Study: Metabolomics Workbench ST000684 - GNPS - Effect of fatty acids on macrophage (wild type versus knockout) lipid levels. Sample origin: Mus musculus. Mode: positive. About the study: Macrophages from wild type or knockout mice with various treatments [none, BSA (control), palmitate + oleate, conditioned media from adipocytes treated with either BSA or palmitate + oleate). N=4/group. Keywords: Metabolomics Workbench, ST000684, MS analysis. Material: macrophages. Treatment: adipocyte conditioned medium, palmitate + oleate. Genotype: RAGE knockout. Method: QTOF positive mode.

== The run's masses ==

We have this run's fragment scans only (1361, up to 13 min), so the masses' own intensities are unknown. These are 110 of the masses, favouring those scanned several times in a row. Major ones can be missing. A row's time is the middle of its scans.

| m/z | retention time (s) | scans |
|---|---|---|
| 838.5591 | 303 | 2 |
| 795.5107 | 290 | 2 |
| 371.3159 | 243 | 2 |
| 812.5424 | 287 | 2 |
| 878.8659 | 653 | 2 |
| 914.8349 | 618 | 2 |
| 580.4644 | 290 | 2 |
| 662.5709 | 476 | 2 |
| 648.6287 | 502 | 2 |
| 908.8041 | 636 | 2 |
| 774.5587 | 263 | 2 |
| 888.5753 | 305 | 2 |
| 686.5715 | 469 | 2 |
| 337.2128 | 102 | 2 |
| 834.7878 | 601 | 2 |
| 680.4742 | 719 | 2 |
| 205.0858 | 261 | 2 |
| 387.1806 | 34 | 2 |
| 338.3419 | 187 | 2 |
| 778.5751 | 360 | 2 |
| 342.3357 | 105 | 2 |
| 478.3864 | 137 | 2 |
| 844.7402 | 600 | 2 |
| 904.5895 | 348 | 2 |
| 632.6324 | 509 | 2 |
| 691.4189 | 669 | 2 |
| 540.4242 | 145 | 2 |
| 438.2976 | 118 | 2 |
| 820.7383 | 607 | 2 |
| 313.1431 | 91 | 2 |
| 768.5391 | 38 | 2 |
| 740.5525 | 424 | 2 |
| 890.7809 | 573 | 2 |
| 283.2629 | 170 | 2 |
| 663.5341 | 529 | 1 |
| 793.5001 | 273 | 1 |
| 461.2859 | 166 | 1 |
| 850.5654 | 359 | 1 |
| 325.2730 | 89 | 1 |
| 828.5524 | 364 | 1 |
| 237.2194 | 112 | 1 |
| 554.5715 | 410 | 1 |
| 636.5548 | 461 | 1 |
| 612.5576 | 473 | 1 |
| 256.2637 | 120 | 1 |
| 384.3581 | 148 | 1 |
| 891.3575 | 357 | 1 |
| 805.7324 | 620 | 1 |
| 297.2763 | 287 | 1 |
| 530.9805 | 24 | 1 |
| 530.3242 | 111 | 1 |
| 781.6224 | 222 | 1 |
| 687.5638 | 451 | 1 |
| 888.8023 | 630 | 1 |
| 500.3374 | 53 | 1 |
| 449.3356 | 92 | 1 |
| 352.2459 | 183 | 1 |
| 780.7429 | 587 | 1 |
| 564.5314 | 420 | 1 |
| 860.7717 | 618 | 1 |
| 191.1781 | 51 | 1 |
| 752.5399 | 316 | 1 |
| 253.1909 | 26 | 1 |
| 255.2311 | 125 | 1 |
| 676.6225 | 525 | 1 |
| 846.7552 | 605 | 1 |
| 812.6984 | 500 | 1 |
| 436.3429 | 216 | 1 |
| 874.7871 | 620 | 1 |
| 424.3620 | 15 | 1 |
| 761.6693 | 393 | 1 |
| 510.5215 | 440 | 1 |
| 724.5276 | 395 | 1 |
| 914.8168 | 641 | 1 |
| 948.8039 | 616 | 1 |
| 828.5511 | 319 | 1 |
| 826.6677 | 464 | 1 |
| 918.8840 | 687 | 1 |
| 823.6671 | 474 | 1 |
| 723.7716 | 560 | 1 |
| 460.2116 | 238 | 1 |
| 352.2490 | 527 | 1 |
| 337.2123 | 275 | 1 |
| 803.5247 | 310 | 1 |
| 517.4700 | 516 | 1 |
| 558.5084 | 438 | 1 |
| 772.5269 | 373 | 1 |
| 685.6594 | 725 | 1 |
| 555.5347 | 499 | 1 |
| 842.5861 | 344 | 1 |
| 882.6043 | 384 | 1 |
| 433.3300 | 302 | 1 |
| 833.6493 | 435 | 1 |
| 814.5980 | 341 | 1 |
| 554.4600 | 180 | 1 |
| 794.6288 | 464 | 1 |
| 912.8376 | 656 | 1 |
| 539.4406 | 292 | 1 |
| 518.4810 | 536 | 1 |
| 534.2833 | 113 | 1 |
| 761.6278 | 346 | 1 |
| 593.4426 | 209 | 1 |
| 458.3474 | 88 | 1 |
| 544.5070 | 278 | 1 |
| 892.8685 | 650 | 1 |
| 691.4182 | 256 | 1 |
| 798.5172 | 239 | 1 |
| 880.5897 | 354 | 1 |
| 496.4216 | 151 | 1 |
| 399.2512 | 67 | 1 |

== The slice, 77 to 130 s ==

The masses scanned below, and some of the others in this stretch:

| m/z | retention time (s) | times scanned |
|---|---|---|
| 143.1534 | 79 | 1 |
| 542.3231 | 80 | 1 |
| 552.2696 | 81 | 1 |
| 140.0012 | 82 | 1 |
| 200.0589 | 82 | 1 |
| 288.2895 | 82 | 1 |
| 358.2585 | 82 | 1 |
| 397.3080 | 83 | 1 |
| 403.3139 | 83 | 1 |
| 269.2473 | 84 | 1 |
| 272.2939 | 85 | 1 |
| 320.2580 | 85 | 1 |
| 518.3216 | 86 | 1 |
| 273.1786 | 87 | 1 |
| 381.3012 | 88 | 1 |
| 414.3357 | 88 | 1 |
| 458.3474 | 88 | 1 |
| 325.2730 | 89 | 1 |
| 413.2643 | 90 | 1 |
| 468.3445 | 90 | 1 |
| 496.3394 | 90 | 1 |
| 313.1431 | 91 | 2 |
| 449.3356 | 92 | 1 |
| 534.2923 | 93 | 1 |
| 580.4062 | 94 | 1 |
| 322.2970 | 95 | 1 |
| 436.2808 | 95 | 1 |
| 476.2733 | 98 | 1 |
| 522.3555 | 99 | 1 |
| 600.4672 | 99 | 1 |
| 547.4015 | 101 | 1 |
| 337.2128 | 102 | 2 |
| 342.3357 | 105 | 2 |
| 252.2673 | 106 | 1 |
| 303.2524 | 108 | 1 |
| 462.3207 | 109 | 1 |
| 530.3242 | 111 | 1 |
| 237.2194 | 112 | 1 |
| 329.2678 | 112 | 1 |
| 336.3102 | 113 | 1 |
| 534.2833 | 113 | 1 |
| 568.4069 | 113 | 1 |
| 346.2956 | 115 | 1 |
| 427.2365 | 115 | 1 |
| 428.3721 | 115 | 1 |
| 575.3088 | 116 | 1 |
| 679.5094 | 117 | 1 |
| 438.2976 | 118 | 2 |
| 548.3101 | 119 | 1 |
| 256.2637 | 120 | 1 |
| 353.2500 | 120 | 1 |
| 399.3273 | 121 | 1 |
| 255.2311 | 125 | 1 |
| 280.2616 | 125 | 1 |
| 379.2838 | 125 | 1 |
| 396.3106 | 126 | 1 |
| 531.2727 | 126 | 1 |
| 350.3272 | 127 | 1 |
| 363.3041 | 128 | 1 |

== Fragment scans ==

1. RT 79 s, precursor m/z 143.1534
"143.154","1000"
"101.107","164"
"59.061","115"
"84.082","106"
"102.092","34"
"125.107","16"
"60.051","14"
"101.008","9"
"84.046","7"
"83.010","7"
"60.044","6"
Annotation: Ion C8H19N2+, likely [M+H]+ of C8H18N2; structure open. Estimated probability 0.87. Class: Organonitrogen compounds.
Annotated peaks: 59.061: C2H7N2+ (C6H12 lost) | 101.107: C5H13N2+ (C3H6 lost) | 143.154: C8H19N2+ precursor
Structure candidates for C8H18N2 [M+H]+, most likely first: 0.06 N,N'-di(propan-2-yl)ethene-1,2-diamine, CC(C)NC=CNC(C)C | 0.06 N,N'-di(propan-2-yl)ethanimidamide, CC(=NC(C)C)NC(C)C | 0.88 none of these

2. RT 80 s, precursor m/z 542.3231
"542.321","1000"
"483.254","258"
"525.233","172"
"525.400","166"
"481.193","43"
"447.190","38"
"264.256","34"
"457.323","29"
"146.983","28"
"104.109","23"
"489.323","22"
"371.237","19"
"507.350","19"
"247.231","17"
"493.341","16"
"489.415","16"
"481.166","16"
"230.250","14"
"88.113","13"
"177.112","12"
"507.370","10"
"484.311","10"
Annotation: Best ion formula, uncertain: C28H49NO7P+.

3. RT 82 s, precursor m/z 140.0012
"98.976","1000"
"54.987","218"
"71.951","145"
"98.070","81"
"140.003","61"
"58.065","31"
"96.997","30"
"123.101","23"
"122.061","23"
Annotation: Likely inorganic or metal-containing ion. Estimated probability 0.80.

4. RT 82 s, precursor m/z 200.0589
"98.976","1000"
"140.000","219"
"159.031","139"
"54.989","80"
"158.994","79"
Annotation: Probably not a sample metabolite as such: calcium adduct ion, CaC7H14NO3+. Estimated probability 0.58.

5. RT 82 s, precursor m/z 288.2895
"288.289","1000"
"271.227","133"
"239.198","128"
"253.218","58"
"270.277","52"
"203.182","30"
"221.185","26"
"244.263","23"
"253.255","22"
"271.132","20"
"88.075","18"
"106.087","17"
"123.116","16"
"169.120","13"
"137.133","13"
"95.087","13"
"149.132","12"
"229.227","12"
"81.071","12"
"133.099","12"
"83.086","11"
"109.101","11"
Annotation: Best ion formula, uncertain: C17H38NO2+.

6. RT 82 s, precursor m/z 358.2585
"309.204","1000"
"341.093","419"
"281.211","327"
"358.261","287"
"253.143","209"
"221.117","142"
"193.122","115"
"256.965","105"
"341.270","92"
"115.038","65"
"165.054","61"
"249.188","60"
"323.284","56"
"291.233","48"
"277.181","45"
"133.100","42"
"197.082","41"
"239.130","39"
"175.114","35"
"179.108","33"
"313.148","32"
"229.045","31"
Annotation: Best ion formula, uncertain: C19H36NO5+. Estimated probability 0.54.
Annotated peaks: 115.038: C5H7O3+ | 165.054: C9H9O3+ | 193.122: C12H17O2+ | 277.181: C17H25O3+ | 281.211: C17H29O3+ (C2H7NO2 lost) | 309.204: C18H29O4+ | 358.261: C19H36NO5+ precursor

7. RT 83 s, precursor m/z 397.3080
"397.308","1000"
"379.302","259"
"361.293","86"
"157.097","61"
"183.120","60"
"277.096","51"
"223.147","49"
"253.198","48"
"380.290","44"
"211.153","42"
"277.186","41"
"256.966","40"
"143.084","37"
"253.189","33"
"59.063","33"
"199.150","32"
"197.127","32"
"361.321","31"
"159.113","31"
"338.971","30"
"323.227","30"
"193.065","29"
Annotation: Best ion formula, uncertain: C27H41O2+. This scan alone may not settle the call.

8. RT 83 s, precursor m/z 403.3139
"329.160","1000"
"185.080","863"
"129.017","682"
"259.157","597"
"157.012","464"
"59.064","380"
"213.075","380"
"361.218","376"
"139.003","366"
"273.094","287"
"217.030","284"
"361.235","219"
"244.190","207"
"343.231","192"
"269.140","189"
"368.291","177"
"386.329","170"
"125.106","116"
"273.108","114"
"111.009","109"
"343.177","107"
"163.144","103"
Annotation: By mass alone: 163.144 C7H19N2O2+.

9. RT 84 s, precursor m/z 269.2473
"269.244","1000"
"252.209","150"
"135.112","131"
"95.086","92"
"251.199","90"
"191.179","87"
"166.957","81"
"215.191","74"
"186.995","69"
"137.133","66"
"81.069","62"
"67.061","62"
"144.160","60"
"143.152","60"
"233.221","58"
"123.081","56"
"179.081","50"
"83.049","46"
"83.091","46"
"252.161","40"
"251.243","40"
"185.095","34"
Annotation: By mass alone: 137.133 C10H17+, 95.086 C7H11+, 81.069 C6H9+.

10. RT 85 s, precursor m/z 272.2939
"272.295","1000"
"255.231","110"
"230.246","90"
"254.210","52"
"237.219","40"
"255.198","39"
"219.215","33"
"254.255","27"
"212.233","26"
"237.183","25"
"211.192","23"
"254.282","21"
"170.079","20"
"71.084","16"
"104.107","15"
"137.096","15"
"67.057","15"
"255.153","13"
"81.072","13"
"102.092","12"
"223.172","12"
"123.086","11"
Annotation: Neutral losses: C3H6 to 230.246. By mass alone: 104.107 C5H14NO+.

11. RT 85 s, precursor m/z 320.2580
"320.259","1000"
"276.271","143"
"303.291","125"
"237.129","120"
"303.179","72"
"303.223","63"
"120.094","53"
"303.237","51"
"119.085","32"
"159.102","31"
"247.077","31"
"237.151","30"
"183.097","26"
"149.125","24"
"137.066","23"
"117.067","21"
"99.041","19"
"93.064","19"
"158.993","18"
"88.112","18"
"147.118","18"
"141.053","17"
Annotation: Best ion formula, uncertain: C20H34NO2+.

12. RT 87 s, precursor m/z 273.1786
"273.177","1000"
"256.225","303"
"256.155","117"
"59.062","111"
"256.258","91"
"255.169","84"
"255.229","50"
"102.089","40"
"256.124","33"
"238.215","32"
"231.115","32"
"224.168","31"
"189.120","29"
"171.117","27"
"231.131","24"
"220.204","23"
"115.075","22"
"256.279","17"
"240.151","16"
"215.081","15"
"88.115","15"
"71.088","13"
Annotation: Neutral losses: H2O to 255.169.

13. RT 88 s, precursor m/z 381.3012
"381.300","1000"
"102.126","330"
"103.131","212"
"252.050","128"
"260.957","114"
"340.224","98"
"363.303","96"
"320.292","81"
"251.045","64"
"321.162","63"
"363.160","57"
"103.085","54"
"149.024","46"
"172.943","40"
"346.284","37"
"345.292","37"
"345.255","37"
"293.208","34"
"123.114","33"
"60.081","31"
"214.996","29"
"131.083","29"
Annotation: By mass alone: 60.081 C3H10N+.

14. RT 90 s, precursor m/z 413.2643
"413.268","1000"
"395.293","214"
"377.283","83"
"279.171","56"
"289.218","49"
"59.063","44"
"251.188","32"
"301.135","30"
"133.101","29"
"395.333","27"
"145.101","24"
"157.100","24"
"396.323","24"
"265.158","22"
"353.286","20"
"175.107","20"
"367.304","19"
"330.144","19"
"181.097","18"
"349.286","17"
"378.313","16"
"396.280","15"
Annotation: By mass alone: 145.101 C11H13+, 133.101 C10H13+.

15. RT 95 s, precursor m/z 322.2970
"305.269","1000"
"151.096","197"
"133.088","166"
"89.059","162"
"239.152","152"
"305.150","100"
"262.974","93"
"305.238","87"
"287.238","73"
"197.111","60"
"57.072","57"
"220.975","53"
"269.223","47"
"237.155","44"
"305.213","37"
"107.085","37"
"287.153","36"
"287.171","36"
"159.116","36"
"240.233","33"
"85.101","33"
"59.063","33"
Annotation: Tentatively 2-[2-(2-undecoxyethoxy)ethoxy]ethanol, CCCCCCCCCCCOCCOCCOCCO or a related isomer (C17H36O4, [M+NH4]+). Estimated probability 0.64. Class: Organooxygen compounds.
Annotated peaks: 151.096: C6H15O4+ | 305.269: C17H37O4+ (NH3 lost)

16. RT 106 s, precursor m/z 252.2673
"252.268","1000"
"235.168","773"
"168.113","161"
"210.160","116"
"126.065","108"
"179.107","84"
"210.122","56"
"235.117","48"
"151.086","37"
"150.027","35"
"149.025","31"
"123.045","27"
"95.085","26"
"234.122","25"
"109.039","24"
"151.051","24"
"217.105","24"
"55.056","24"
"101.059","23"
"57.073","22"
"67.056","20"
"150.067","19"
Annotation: Unassigned.

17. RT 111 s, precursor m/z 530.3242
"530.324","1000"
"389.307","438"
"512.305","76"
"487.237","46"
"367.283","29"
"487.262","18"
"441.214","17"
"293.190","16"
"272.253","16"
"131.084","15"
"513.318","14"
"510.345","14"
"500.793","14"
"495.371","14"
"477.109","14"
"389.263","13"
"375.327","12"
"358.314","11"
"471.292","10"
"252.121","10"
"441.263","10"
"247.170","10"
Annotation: lysophosphatidylethanolamine; LPE 22:4; C27H48NO7P; [M+H]+.
Annotated peaks: 367.283: C22H39O4+ | 389.307: C25H41O3+ | 530.324: C27H49NO7P+ precursor

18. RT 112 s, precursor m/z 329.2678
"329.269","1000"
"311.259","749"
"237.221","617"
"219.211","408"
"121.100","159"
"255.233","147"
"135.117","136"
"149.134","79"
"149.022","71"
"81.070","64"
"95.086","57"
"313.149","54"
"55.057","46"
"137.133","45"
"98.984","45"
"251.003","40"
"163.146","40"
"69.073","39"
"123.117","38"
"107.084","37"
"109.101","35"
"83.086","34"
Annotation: The ion is C19H37O4+. Estimated probability 1.00.
Annotated peaks: 81.070: C6H9+ | 83.086: C6H11+ | 95.086: C7H11+ | 109.101: C8H13+ | 121.100: C9H13+ | 123.117: C9H15+ | 135.117: C10H15+ | 137.133: C10H17+ | 219.211: C16H27+ | 237.221: C16H29O+ (C3H8O3 lost) | 255.233: C16H31O2+ (C3H6O2 lost) | 311.259: C19H35O3+ (H2O lost) | 329.269: C19H37O4+ precursor

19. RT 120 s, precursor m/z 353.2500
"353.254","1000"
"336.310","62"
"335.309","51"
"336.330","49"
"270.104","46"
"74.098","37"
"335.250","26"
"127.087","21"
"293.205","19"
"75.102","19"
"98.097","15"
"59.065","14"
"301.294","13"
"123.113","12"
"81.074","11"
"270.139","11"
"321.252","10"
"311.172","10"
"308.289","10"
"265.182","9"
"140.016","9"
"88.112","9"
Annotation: By mass alone: 127.087 C6H11N2O+, 98.097 C6H12N+, 88.112 C5H14N+.

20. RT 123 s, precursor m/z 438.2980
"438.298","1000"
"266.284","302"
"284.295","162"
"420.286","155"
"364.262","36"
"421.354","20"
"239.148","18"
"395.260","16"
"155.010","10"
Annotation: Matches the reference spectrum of LPE O-16:1: C21H44NO6P, ion [M+H]+.
Annotated peaks: 155.010: C3H8O5P+ | 266.284: C18H36N+ | 284.295: C18H38NO+ | 364.262: C18H39NO4P+ (C3H6O2 lost) | 420.286: C21H43NO5P+ (H2O lost) | 438.298: C21H45NO6P+ precursor

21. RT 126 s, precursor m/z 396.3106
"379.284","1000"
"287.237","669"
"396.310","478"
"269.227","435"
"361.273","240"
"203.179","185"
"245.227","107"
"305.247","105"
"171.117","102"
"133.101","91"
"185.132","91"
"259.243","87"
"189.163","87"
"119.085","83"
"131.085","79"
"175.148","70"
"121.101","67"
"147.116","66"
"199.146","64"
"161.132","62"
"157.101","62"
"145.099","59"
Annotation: The ion is C23H42NO4+. Estimated probability 1.00.
Annotated peaks: 119.085: C9H11+ | 121.101: C9H13+ | 131.085: C10H11+ | 133.101: C10H13+ | 147.116: C11H15+ | 157.101: C12H13+ | 161.132: C12H17+ | 171.117: C13H15+ | 175.148: C13H19+ | 185.132: C14H17+ | 189.163: C14H21+ | 203.179: C15H23+ | 245.227: C18H29+ | 259.243: C19H31+ | 269.227: C20H29+ | 287.237: C20H31O+ | 305.247: C20H33O2+ (C3H9NO2 lost) | 361.273: C23H37O3+ (H2O + NH3 lost) | 379.284: C23H39O4+ (NH3 lost) | 396.310: C23H42NO4+ precursor

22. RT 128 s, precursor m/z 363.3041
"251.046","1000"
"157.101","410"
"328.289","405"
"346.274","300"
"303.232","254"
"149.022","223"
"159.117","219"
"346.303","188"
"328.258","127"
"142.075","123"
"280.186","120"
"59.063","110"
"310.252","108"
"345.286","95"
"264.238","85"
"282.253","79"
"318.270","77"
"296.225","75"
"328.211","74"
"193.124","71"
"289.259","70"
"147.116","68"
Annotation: By mass alone: 159.117 C12H15+, 157.101 C12H13+, 147.116 C11H15+.

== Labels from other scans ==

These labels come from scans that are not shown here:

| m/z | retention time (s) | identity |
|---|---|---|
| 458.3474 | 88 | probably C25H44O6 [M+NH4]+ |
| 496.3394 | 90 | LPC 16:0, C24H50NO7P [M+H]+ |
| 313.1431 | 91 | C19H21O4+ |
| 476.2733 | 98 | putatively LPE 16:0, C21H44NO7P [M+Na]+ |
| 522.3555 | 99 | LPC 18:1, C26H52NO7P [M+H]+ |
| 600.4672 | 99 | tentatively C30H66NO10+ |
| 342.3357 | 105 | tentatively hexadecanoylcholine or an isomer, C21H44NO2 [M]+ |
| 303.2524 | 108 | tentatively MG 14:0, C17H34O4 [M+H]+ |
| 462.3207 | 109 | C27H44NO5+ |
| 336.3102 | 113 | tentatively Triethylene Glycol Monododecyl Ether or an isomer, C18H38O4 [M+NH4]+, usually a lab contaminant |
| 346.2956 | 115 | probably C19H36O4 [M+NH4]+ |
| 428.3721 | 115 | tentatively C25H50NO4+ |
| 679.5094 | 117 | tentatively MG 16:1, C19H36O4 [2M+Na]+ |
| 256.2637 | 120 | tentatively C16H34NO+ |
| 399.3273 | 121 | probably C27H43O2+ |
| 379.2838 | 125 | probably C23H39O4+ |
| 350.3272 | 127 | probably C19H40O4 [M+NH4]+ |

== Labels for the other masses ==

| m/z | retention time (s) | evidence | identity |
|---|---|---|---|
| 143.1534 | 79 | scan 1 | probably C8H18N2 [M+H]+ |
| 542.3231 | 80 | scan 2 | tentatively C28H49NO7P+ |
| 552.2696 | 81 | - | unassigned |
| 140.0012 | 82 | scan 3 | probably an inorganic or metal-containing ion |
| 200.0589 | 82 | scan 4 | probably a calcium adduct ion |
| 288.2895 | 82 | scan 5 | tentatively C17H38NO2+ |
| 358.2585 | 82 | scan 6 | tentatively C19H36NO5+ |
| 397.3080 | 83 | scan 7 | tentatively C27H41O2+ |
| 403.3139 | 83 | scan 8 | unassigned |
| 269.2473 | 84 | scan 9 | unassigned |
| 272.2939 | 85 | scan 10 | unassigned |
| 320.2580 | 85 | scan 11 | tentatively C20H34NO2+ |
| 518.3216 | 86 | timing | probably [M+Na]+ of the molecule that gives 496.3394 (LPC 16:0) |
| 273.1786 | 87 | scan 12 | unassigned |
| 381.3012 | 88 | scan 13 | unassigned |
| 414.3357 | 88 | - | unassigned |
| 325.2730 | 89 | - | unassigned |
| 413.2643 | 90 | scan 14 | unassigned |
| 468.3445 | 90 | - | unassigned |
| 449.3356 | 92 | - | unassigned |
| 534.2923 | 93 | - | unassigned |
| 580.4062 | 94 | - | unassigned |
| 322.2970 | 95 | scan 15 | tentatively 2-[2-(2-undecoxyethoxy)ethoxy]ethanol or an isomer, C17H36O4 [M+NH4]+, usually a lab contaminant |
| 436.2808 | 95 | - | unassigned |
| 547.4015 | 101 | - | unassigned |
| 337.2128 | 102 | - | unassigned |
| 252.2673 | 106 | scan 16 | unassigned |
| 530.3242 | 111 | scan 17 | LPE 22:4, C27H48NO7P [M+H]+ |
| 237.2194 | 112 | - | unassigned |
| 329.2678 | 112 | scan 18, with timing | probably [M+H]+ of the molecule that gives 679.5094 (tentatively MG 16:1) |
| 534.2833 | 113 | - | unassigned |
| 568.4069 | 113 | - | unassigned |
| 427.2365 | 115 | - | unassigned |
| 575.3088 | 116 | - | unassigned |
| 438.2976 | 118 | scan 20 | putatively LPE O-16:1, C21H44NO6P [M+H]+ |
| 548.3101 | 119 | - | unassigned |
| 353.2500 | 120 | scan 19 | unassigned |
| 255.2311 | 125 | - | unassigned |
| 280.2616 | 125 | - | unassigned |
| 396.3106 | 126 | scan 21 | C23H42NO4+ |
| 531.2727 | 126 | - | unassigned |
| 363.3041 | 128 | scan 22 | unassigned |

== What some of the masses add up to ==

- At 90 s, 2 masses probably come from one molecule, LPC 16:0 (C24H50NO7P): 496.3394 [M+H]+ and 518.3216 [M+Na]+.
- At 117 s, 2 masses probably come from one molecule, tentatively MG 16:1 (C19H36O4): 679.5094 [2M+Na]+ and 329.2678 [M+H]+.